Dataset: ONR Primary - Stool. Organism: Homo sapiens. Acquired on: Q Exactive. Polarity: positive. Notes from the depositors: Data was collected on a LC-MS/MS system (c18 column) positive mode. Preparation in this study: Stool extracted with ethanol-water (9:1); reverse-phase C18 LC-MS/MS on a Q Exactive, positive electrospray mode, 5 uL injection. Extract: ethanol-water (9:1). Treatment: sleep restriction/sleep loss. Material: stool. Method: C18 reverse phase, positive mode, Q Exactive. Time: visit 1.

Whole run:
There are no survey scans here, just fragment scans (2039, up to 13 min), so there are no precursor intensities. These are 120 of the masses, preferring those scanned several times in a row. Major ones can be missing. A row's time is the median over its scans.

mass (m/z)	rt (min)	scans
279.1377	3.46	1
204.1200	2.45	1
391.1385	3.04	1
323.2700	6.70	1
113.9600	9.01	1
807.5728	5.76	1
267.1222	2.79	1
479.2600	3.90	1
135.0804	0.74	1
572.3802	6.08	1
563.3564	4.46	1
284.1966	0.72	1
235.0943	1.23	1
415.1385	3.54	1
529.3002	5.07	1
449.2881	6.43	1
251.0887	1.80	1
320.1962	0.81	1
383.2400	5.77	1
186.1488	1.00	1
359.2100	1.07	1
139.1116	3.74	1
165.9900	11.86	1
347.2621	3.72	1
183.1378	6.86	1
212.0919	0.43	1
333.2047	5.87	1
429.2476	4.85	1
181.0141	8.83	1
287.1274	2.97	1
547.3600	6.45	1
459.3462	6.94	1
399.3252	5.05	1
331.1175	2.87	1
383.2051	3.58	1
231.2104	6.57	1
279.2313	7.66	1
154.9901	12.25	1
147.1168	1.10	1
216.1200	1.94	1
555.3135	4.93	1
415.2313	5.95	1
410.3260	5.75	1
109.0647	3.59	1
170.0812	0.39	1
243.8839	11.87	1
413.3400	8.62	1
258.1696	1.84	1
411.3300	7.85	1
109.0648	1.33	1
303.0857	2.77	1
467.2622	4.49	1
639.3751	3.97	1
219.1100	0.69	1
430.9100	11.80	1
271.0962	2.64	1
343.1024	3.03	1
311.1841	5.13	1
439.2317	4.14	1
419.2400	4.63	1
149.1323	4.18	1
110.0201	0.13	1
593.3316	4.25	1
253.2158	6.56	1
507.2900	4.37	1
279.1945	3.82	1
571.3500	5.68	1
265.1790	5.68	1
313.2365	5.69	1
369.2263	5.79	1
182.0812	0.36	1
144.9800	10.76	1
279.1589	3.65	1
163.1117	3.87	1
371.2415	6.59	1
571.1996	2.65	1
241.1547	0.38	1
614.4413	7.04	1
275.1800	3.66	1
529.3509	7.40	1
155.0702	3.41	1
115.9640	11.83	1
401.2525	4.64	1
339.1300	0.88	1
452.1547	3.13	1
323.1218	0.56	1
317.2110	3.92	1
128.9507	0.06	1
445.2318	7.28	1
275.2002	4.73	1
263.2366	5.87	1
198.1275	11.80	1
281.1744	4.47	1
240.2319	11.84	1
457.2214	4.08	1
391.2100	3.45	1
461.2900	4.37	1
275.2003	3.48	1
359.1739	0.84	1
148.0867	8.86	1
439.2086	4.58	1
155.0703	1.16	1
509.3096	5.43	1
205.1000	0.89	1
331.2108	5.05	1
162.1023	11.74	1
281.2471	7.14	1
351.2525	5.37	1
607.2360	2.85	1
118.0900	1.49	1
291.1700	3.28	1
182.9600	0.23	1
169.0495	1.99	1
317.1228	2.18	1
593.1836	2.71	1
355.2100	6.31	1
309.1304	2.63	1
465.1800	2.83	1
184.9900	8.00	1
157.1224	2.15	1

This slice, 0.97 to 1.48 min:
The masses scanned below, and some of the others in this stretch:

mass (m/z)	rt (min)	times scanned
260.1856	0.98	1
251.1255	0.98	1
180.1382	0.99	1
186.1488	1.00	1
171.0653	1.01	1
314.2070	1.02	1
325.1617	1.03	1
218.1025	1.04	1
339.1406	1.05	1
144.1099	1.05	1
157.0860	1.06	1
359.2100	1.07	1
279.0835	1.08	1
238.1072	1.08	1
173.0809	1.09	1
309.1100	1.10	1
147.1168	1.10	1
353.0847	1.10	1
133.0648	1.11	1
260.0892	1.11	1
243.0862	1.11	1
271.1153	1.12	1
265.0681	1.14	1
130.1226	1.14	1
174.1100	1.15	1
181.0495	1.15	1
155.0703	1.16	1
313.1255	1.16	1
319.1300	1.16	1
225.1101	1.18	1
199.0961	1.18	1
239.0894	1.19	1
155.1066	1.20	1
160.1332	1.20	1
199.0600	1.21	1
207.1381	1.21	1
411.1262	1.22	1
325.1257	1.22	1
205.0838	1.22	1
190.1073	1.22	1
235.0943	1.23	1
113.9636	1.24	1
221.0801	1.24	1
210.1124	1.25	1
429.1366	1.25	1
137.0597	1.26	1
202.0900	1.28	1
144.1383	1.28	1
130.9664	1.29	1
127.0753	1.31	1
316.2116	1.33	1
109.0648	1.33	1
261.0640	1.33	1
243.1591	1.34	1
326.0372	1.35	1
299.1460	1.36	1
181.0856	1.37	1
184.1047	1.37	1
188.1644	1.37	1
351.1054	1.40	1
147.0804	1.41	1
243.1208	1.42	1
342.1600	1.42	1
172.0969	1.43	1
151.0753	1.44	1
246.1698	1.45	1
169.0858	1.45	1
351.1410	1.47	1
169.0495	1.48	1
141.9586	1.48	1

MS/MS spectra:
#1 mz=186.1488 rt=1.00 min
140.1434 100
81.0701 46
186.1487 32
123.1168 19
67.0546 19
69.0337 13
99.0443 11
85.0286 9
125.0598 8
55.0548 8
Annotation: Composition C10H20NO2+; not identified further. Class: Carboxylic acids and derivatives.
Annotated peaks:
m/z 186.1487 C10H20NO2+ (precursor)
m/z 140.1434 C9H18N+ (CH2O2 lost)
m/z 123.1168 C9H15+ (CH5NO2 lost)
m/z 99.0443 C5H7O2+ (C5H13N lost)
m/z 85.0286 C4H5O2+
m/z 81.0701 C6H9+
m/z 69.0337 C4H5O+
m/z 67.0546 C5H7+
m/z 55.0548 C4H7+
Structure candidates for C10H19NO2 [M+H]+, most likely first:
2-aminodec-4-enoic acid, CCCCCC=CCC(N)C(=O)O, p=14%
5-pentylpyrrolidine-2-carboxylic acid, CCCCCC1CCC(C(=O)O)N1, p=9%
6-butylpiperidine-2-carboxylic acid, CCCCC1CCCC(C(=O)O)N1, p=4%
not listed, p=73%

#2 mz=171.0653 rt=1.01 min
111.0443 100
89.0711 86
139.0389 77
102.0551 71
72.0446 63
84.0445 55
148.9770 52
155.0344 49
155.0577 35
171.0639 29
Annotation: Likely formula C8H10O4 ([M+H]+, ion C8H11O4+).
Annotated peaks:
m/z 171.0639 C8H11O4+ (precursor)
m/z 155.0344 C7H7O4+ (CH4 lost)
m/z 139.0389 C7H7O3+ (CH4O lost)
m/z 111.0443 C6H7O2+ (C2H4O2 lost)

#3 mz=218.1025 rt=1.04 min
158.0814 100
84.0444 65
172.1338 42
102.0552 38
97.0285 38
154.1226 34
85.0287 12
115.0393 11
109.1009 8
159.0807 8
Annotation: Likely formula C9H15NO5 ([M+H]+, ion C9H16NO5+).
Annotated peaks:
m/z 158.0814 C7H12NO3+ (C2H4O2 lost)
m/z 115.0393 C5H7O3+
m/z 109.1009 C8H13+
m/z 102.0552 C4H8NO2+
m/z 97.0285 C5H5O2+
m/z 85.0287 C4H5O2+
m/z 84.0444 C4H6NO+
Structure candidates for C9H15NO5 [M+H]+, most likely first:
4-acetamido-5-ethoxy-5-oxopentanoic acid, CCOC(=O)C(CCC(=O)O)NC(C)=O, p=36%
2-(butanoylamino)pentanedioic acid, CCCC(=O)NC(CCC(=O)O)C(=O)O, p=4%
not listed, p=60%

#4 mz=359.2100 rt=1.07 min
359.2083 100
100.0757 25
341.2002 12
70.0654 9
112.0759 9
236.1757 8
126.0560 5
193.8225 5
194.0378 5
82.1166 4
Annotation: Mass differences fit H2O to 341.2002. By mass alone: 112.0759 C6H10NO+, 100.0757 C5H10NO+, 70.0654 C4H8N+. Possible markers: 70.0654 (proline immonium). No formula scored well. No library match.

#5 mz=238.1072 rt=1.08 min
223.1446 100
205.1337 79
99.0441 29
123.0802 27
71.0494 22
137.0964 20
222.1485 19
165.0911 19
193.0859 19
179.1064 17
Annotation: Tentative composition C12H16NO4+.
Annotated peaks:
m/z 193.0859 C11H13O3+ (CH3NO lost)
m/z 179.1064 C11H15O2+ (CHNO2 lost)
m/z 165.0911 C10H13O2+ (C2H3NO2 lost)
m/z 137.0964 C9H13O+
m/z 99.0441 C5H7O2+
m/z 71.0494 C4H7O+

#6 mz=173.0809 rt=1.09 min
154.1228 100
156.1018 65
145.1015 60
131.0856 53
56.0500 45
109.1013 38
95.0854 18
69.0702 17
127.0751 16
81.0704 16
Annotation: Mass differences fit CH2O2 to 127.0751. By mass alone: 95.0854 C7H11+, 81.0704 C6H9+, 69.0702 C5H9+, 56.0500 C3H6N+. No formula scored well. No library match.

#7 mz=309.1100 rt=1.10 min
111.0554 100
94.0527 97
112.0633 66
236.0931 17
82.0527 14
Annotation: By mass alone: 111.0554 C5H7N2O+. Ranked ion formulas (unconfirmed): C15H13N6O2+, score 0.09. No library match.

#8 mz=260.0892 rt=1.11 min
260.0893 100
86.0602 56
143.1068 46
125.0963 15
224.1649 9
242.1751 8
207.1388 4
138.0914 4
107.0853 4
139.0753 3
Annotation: Likely formula C12H15NO4 ([M+Na]+, ion C12H15NNaO4+). Another ion of the same compound would help confirm this.
Annotated peaks:
m/z 260.0893 C12H15NNaO4+ (precursor)
m/z 139.0753 C8H11O2+
m/z 138.0914 C8H12NO+
m/z 107.0853 C8H11+
m/z 86.0602 C4H8NO+

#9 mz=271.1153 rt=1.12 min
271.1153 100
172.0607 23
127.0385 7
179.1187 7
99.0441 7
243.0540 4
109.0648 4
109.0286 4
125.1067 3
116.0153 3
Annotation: By mass alone: 109.0648 C7H9O+, 99.0441 C5H7O2+. No formula scored well. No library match.

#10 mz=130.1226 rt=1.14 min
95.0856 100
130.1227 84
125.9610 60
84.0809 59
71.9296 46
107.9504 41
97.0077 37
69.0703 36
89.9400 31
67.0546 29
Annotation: Likely formula C7H15NO ([M+H]+, ion C7H16NO+).
Annotated peaks:
m/z 130.1227 C7H16NO+ (precursor)
m/z 95.0856 C7H11+ (H2O + NH3 lost)
m/z 84.0809 C5H10N+ (C2H6O lost)
m/z 69.0703 C5H9+ (C2H7NO lost)
m/z 67.0546 C5H7+

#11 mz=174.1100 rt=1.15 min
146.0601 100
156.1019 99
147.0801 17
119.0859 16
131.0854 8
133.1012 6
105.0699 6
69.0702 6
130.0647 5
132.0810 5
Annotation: No formula scored well. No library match.

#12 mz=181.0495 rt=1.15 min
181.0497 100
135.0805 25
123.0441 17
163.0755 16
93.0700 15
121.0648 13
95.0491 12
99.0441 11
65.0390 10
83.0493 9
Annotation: Composition C9H9O4+; not identified further.
Annotated peaks:
m/z 181.0497 C9H9O4+ (precursor)
m/z 123.0441 C7H7O2+ (C2H2O2 lost)
m/z 99.0441 C5H7O2+ (C4H2O2 lost)
m/z 95.0491 C6H7O+ (C3H2O3 lost)
m/z 93.0700 C7H9+ (C2O4 lost)
m/z 83.0493 C5H7O+ (C4H2O3 lost)
m/z 65.0390 C5H5+

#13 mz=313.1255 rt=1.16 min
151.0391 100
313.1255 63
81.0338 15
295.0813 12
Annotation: Ranked ion formulas (unconfirmed): C13H22NaO7+, score 0.79. The first would be C13H22O7 as [M+Na]+. Under C13H22NaO7+: assigned ions: 151.0391 C8H7O3+, 81.0338 C5H5O+. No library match.

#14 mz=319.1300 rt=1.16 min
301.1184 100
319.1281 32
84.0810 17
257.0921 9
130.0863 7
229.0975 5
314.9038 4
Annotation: Tentative composition C16H19N2O5+.
Annotated peaks:
m/z 319.1281 C16H19N2O5+ (precursor)
m/z 301.1184 C16H17N2O4+ (H2O lost)
m/z 257.0921 C14H13N2O3+ (C2H6O2 lost)
m/z 229.0975 C13H13N2O2+ (C3H6O3 lost)
m/z 130.0863 C6H12NO2+
m/z 84.0810 C5H10N+

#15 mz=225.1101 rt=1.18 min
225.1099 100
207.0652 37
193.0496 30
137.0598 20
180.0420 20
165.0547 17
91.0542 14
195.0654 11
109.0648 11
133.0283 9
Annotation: Tentative composition C10H18NaO4+. This spectrum alone may not be enough to confirm it.

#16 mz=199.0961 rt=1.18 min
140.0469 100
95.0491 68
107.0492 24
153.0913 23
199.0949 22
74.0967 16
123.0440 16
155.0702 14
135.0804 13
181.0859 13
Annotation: Likely formula C10H14O4 ([M+H]+, ion C10H15O4+). This scan alone may not settle the call.
Annotated peaks:
m/z 199.0949 C10H15O4+ (precursor)
m/z 181.0859 C10H13O3+ (H2O lost)
m/z 155.0702 C8H11O3+ (C2H4O lost)
m/z 153.0913 C9H13O2+ (CH2O2 lost)
m/z 140.0469 C7H8O3+•
m/z 123.0440 C7H7O2+ (C3H8O2 lost)
m/z 107.0492 C7H7O+ (C3H8O3 lost)
m/z 95.0491 C6H7O+

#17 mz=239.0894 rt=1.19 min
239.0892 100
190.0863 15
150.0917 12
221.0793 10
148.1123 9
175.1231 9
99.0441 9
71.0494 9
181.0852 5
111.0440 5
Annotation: Mass differences fit H2O to 221.0793. By mass alone: 111.0440 C6H7O2+, 99.0441 C5H7O2+, 71.0494 C4H7O+. No formula scored well. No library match.

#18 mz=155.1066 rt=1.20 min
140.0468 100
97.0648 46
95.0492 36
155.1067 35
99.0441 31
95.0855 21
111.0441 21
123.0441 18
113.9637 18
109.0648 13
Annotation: Likely formula C9H14O2 ([M+H]+, ion C9H15O2+).
Annotated peaks:
m/z 155.1067 C9H15O2+ (precursor)
m/z 111.0441 C6H7O2+ (C3H8 lost)
m/z 109.0648 C7H9O+ (C2H6O lost)
m/z 99.0441 C5H7O2+ (C4H8 lost)
m/z 97.0648 C6H9O+ (C3H6O lost)
m/z 95.0855 C7H11+ (C2H4O2 lost)
m/z 95.0492 C6H7O+ (C3H8O lost)

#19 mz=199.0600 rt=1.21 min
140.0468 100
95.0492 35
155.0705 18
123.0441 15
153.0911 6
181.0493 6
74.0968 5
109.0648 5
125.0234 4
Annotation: [M+H]+ of C9H10O5, probably Syringic acid, COc1cc(C(=O)O)cc(OC)c1O.
Annotated peaks:
m/z 181.0493 C9H9O4+ (H2O lost)
m/z 155.0705 C8H11O3+ (CO2 lost)
m/z 140.0468 C7H8O3+•
m/z 125.0234 C6H5O3+ (C3H6O2 lost)
m/z 123.0441 C7H7O2+ (C2H4O3 lost)
m/z 109.0648 C7H9O+ (C2H2O4 lost)
m/z 95.0492 C6H7O+
Structure candidates for C9H10O5 [M+H]+, most likely first:
Syringic acid, COc1cc(C(=O)O)cc(OC)c1O, p=80%
not listed, p=20%

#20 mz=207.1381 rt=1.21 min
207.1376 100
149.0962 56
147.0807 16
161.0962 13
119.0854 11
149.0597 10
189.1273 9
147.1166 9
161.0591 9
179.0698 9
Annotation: Likely formula C13H18O2 ([M+H]+, ion C13H19O2+).
Annotated peaks:
m/z 207.1376 C13H19O2+ (precursor)
m/z 189.1273 C13H17O+ (H2O lost)
m/z 161.0962 C11H13O+ (C2H6O lost)
m/z 149.0597 C9H9O2+ (C4H10 lost)
m/z 147.1166 C11H15+ (C2H4O2 lost)
m/z 147.0807 C10H11O+ (C3H8O lost)
m/z 119.0854 C9H11+ (C4H8O2 lost)

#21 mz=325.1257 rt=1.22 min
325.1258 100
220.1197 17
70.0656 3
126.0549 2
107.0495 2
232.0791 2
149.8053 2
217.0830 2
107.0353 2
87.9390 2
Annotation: By mass alone: 126.0549 C6H8NO2+, 107.0495 C7H7O+, 107.0353 C4H3N4+, 70.0656 C4H8N+. Possible markers: 70.0656 (proline immonium). Ranked ion formulas (unconfirmed): C12H17N6O5+, score 0.20. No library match.

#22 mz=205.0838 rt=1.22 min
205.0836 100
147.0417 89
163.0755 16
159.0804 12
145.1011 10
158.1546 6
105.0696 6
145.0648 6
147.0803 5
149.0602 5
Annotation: Tentative composition C10H14NaO3+.
Annotated peaks:
m/z 205.0836 C10H14NaO3+ (precursor)
m/z 163.0755 C10H11O2+
m/z 149.0602 C9H9O2+
m/z 147.0803 C10H11O+
m/z 147.0417 C7H8NaO2+ (C3H6O lost)
m/z 145.0648 C10H9O+
m/z 105.0696 C8H9+
Structure candidates for C10H14O3 [M+Na]+, most likely first:
2,2,6-trimethyl-7,7a-dihydro-3aH-1,3-benzodioxol-4-one, CC1=CC(=O)C2OC(C)(C)OC2C1, p=9%
2,2-dimethyl-4,4a,8,8a-tetrahydro-1,3-benzodioxin-5-one, CC1(C)OCC2C(=O)C=CCC2O1, p=7%
5-[(4S)-2,2-dimethyl-1,3-dioxolan-4-yl]penta-2,4-dienal, CC1(C)OCC(C=CC=CC=O)O1, p=6%
2,2,3a-trimethyl-4,7a-dihydro-1,3-benzodioxol-5-one, CC1(C)OC2C=CC(=O)CC2(C)O1, p=4%
2,2,7a-trimethyl-3a,4-dihydro-1,3-benzodioxol-5-one, CC1(C)OC2CC(=O)C=CC2(C)O1, p=3%
not listed, p=71%

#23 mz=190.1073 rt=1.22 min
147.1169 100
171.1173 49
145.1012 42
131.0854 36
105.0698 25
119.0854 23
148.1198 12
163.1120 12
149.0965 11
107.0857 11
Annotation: No formula scored well. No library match.

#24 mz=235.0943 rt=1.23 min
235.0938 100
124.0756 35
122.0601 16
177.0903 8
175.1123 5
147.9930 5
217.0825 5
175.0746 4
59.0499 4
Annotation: Mass differences fit C2H4O2 to 175.0746. By mass alone: 124.0756 C7H10NO+, 59.0499 C3H7O+. No formula scored well. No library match.

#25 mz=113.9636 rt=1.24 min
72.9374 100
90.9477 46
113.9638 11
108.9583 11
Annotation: Reads as iron adduct ion (FeC2H4NO+).

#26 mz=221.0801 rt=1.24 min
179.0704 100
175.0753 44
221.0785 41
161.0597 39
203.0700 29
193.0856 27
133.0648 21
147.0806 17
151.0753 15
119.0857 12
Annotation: Tentative composition C12H13O4+. This scan alone may not settle the call.
Annotated peaks:
m/z 221.0785 C12H13O4+ (precursor)
m/z 203.0700 C12H11O3+ (H2O lost)
m/z 193.0856 C11H13O3+ (CO lost)
m/z 179.0704 C10H11O3+ (C2H2O lost)
m/z 175.0753 C11H11O2+ (CH2O2 lost)
m/z 161.0597 C10H9O2+ (C2H4O2 lost)
m/z 151.0753 C9H11O2+ (C3H2O2 lost)
m/z 147.0806 C10H11O+ (C2H2O3 lost)
m/z 133.0648 C9H9O+ (C3H4O3 lost)
m/z 119.0857 C9H11+

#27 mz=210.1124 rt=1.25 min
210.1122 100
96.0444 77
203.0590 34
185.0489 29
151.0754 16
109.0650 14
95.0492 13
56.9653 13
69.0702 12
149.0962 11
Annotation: Likely formula C11H15NO3 ([M+H]+, ion C11H16NO3+).
Annotated peaks:
m/z 210.1122 C11H16NO3+ (precursor)
m/z 151.0754 C9H11O2+ (C2H5NO lost)
m/z 109.0650 C7H9O+
m/z 96.0444 C5H6NO+
m/z 95.0492 C6H7O+
m/z 69.0702 C5H9+

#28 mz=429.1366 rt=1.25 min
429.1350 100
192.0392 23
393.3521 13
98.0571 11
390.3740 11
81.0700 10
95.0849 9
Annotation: Tentative composition C17H26NaO11+. Another ion of the same compound would help confirm this.
Annotated peaks:
m/z 429.1350 C17H26NaO11+ (precursor)
m/z 192.0392 C8H9NaO4+•
m/z 95.0849 C7H11+
m/z 81.0700 C6H9+

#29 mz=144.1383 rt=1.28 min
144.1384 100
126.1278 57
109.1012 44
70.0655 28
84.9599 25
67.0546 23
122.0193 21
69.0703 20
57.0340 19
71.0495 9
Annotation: Likely formula C8H17NO ([M+H]+, ion C8H18NO+).
Annotated peaks:
m/z 144.1384 C8H18NO+ (precursor)
m/z 126.1278 C8H16N+ (H2O lost)
m/z 109.1012 C8H13+ (H2O + NH3 lost)
m/z 71.0495 C4H7O+ (C4H11N lost)
m/z 70.0655 C4H8N+ (C4H10O lost)
m/z 69.0703 C5H9+ (C3H9NO lost)
m/z 67.0546 C5H7+
m/z 57.0340 C3H5O+ (C5H13N lost)

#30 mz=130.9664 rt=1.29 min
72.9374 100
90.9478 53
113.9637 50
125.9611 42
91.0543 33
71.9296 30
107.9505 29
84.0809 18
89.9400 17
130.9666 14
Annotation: Likely inorganic or metal-containing ion.

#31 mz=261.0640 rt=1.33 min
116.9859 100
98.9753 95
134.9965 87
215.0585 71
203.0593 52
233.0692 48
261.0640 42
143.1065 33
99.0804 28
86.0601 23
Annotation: Mass differences fit CO to 233.0692, CH2O2 to 215.0585. By mass alone: 99.0804 C6H11O+, 86.0601 C4H8NO+. No formula scored well. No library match.

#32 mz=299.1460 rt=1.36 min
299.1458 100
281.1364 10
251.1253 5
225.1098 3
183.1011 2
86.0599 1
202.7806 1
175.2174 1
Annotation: Likely formula C13H24O6 ([M+Na]+, ion C13H24NaO6+).
Annotated peaks:
m/z 299.1458 C13H24NaO6+ (precursor)
m/z 281.1364 C13H22NaO5+ (H2O lost)
m/z 251.1253 C12H20NaO4+ (CH4O2 lost)
m/z 225.1098 C10H18NaO4+ (C3H6O2 lost)
m/z 183.1011 C10H15O3+

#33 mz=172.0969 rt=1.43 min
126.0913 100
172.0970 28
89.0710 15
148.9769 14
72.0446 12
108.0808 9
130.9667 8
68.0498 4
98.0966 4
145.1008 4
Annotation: Composition C8H14NO3+; not identified further.
Annotated peaks:
m/z 172.0970 C8H14NO3+ (precursor)
m/z 126.0913 C7H12NO+ (CH2O2 lost)
m/z 108.0808 C7H10N+ (CH2O2 + H2O lost)
m/z 98.0966 C6H12N+ (C2H2O3 lost)
m/z 72.0446 C3H6NO+
m/z 68.0498 C4H6N+

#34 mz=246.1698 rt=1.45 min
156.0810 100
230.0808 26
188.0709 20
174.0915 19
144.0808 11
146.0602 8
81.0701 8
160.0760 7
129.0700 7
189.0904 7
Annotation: Tentative composition C12H24NO4+. Much of the strong signal is not assigned to this ion.

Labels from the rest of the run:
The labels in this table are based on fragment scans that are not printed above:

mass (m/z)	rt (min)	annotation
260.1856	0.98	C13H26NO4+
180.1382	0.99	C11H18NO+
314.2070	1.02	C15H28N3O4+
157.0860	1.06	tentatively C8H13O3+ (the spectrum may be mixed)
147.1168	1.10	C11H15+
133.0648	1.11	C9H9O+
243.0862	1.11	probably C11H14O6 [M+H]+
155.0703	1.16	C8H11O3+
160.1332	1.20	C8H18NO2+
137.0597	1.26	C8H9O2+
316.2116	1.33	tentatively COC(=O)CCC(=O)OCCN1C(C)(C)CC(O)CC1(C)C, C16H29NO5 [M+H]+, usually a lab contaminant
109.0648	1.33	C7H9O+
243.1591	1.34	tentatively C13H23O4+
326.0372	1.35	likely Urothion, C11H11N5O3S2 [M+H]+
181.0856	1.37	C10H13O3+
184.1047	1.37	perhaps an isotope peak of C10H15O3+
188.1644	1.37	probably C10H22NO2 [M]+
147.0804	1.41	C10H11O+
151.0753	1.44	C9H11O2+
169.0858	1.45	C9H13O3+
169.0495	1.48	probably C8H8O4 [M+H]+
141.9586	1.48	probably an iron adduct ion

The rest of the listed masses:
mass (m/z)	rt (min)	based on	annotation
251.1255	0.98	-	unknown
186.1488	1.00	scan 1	C10H20NO2+
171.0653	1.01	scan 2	probably C8H10O4 [M+H]+
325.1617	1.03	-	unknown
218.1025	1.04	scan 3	probably C9H15NO5 [M+H]+
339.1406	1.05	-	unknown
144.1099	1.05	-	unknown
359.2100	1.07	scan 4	unknown
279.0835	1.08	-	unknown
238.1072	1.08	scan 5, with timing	probably [M+H]+ of the molecule that gives 260.0892 (C12H15NO4)
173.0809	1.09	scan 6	unknown
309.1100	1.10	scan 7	unknown
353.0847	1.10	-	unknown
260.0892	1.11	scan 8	probably C12H15NO4 [M+Na]+
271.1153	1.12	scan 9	unknown
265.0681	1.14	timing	probably [M+Na]+ of the molecule that gives 243.0862 (C11H14O6)
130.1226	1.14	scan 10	probably C7H15NO [M+H]+
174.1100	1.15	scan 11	unknown
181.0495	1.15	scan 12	C9H9O4+
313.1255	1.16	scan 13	unknown
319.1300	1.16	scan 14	tentatively C16H19N2O5+
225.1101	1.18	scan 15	tentatively C10H18NaO4+
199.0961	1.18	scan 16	probably C10H14O4 [M+H]+
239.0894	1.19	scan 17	unknown
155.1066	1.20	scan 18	probably C9H14O2 [M+H]+
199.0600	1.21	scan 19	likely Syringic acid, C9H10O5 [M+H]+
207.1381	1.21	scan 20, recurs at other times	probably C13H18O2 [M+H]+ (perhaps background, or a peak's tail)
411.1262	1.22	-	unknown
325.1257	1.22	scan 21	unknown
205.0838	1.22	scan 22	tentatively C10H14NaO3+
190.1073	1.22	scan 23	unknown
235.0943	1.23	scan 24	unknown
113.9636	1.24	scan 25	probably an iron adduct ion
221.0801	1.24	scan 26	tentatively C12H13O4+
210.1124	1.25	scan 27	probably C11H15NO3 [M+H]+
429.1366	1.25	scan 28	tentatively C17H26NaO11+
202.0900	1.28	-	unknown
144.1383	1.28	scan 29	probably C8H17NO [M+H]+
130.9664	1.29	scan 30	probably an inorganic or metal-containing ion
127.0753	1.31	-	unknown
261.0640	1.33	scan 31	unknown
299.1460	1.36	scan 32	probably C13H24O6 [M+Na]+
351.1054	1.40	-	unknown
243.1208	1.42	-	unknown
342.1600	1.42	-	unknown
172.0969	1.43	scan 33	C8H14NO3+
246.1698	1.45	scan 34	tentatively C12H24NO4+ (the spectrum may be mixed)
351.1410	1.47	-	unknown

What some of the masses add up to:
- At 1.11 min, 2 masses probably come from one molecule, C12H15NO4: 260.0892 [M+Na]+ and 238.1072 [M+H]+.
- At 1.11 min, 2 masses probably come from one molecule, C11H14O6: 243.0862 [M+H]+ and 265.0681 [M+Na]+.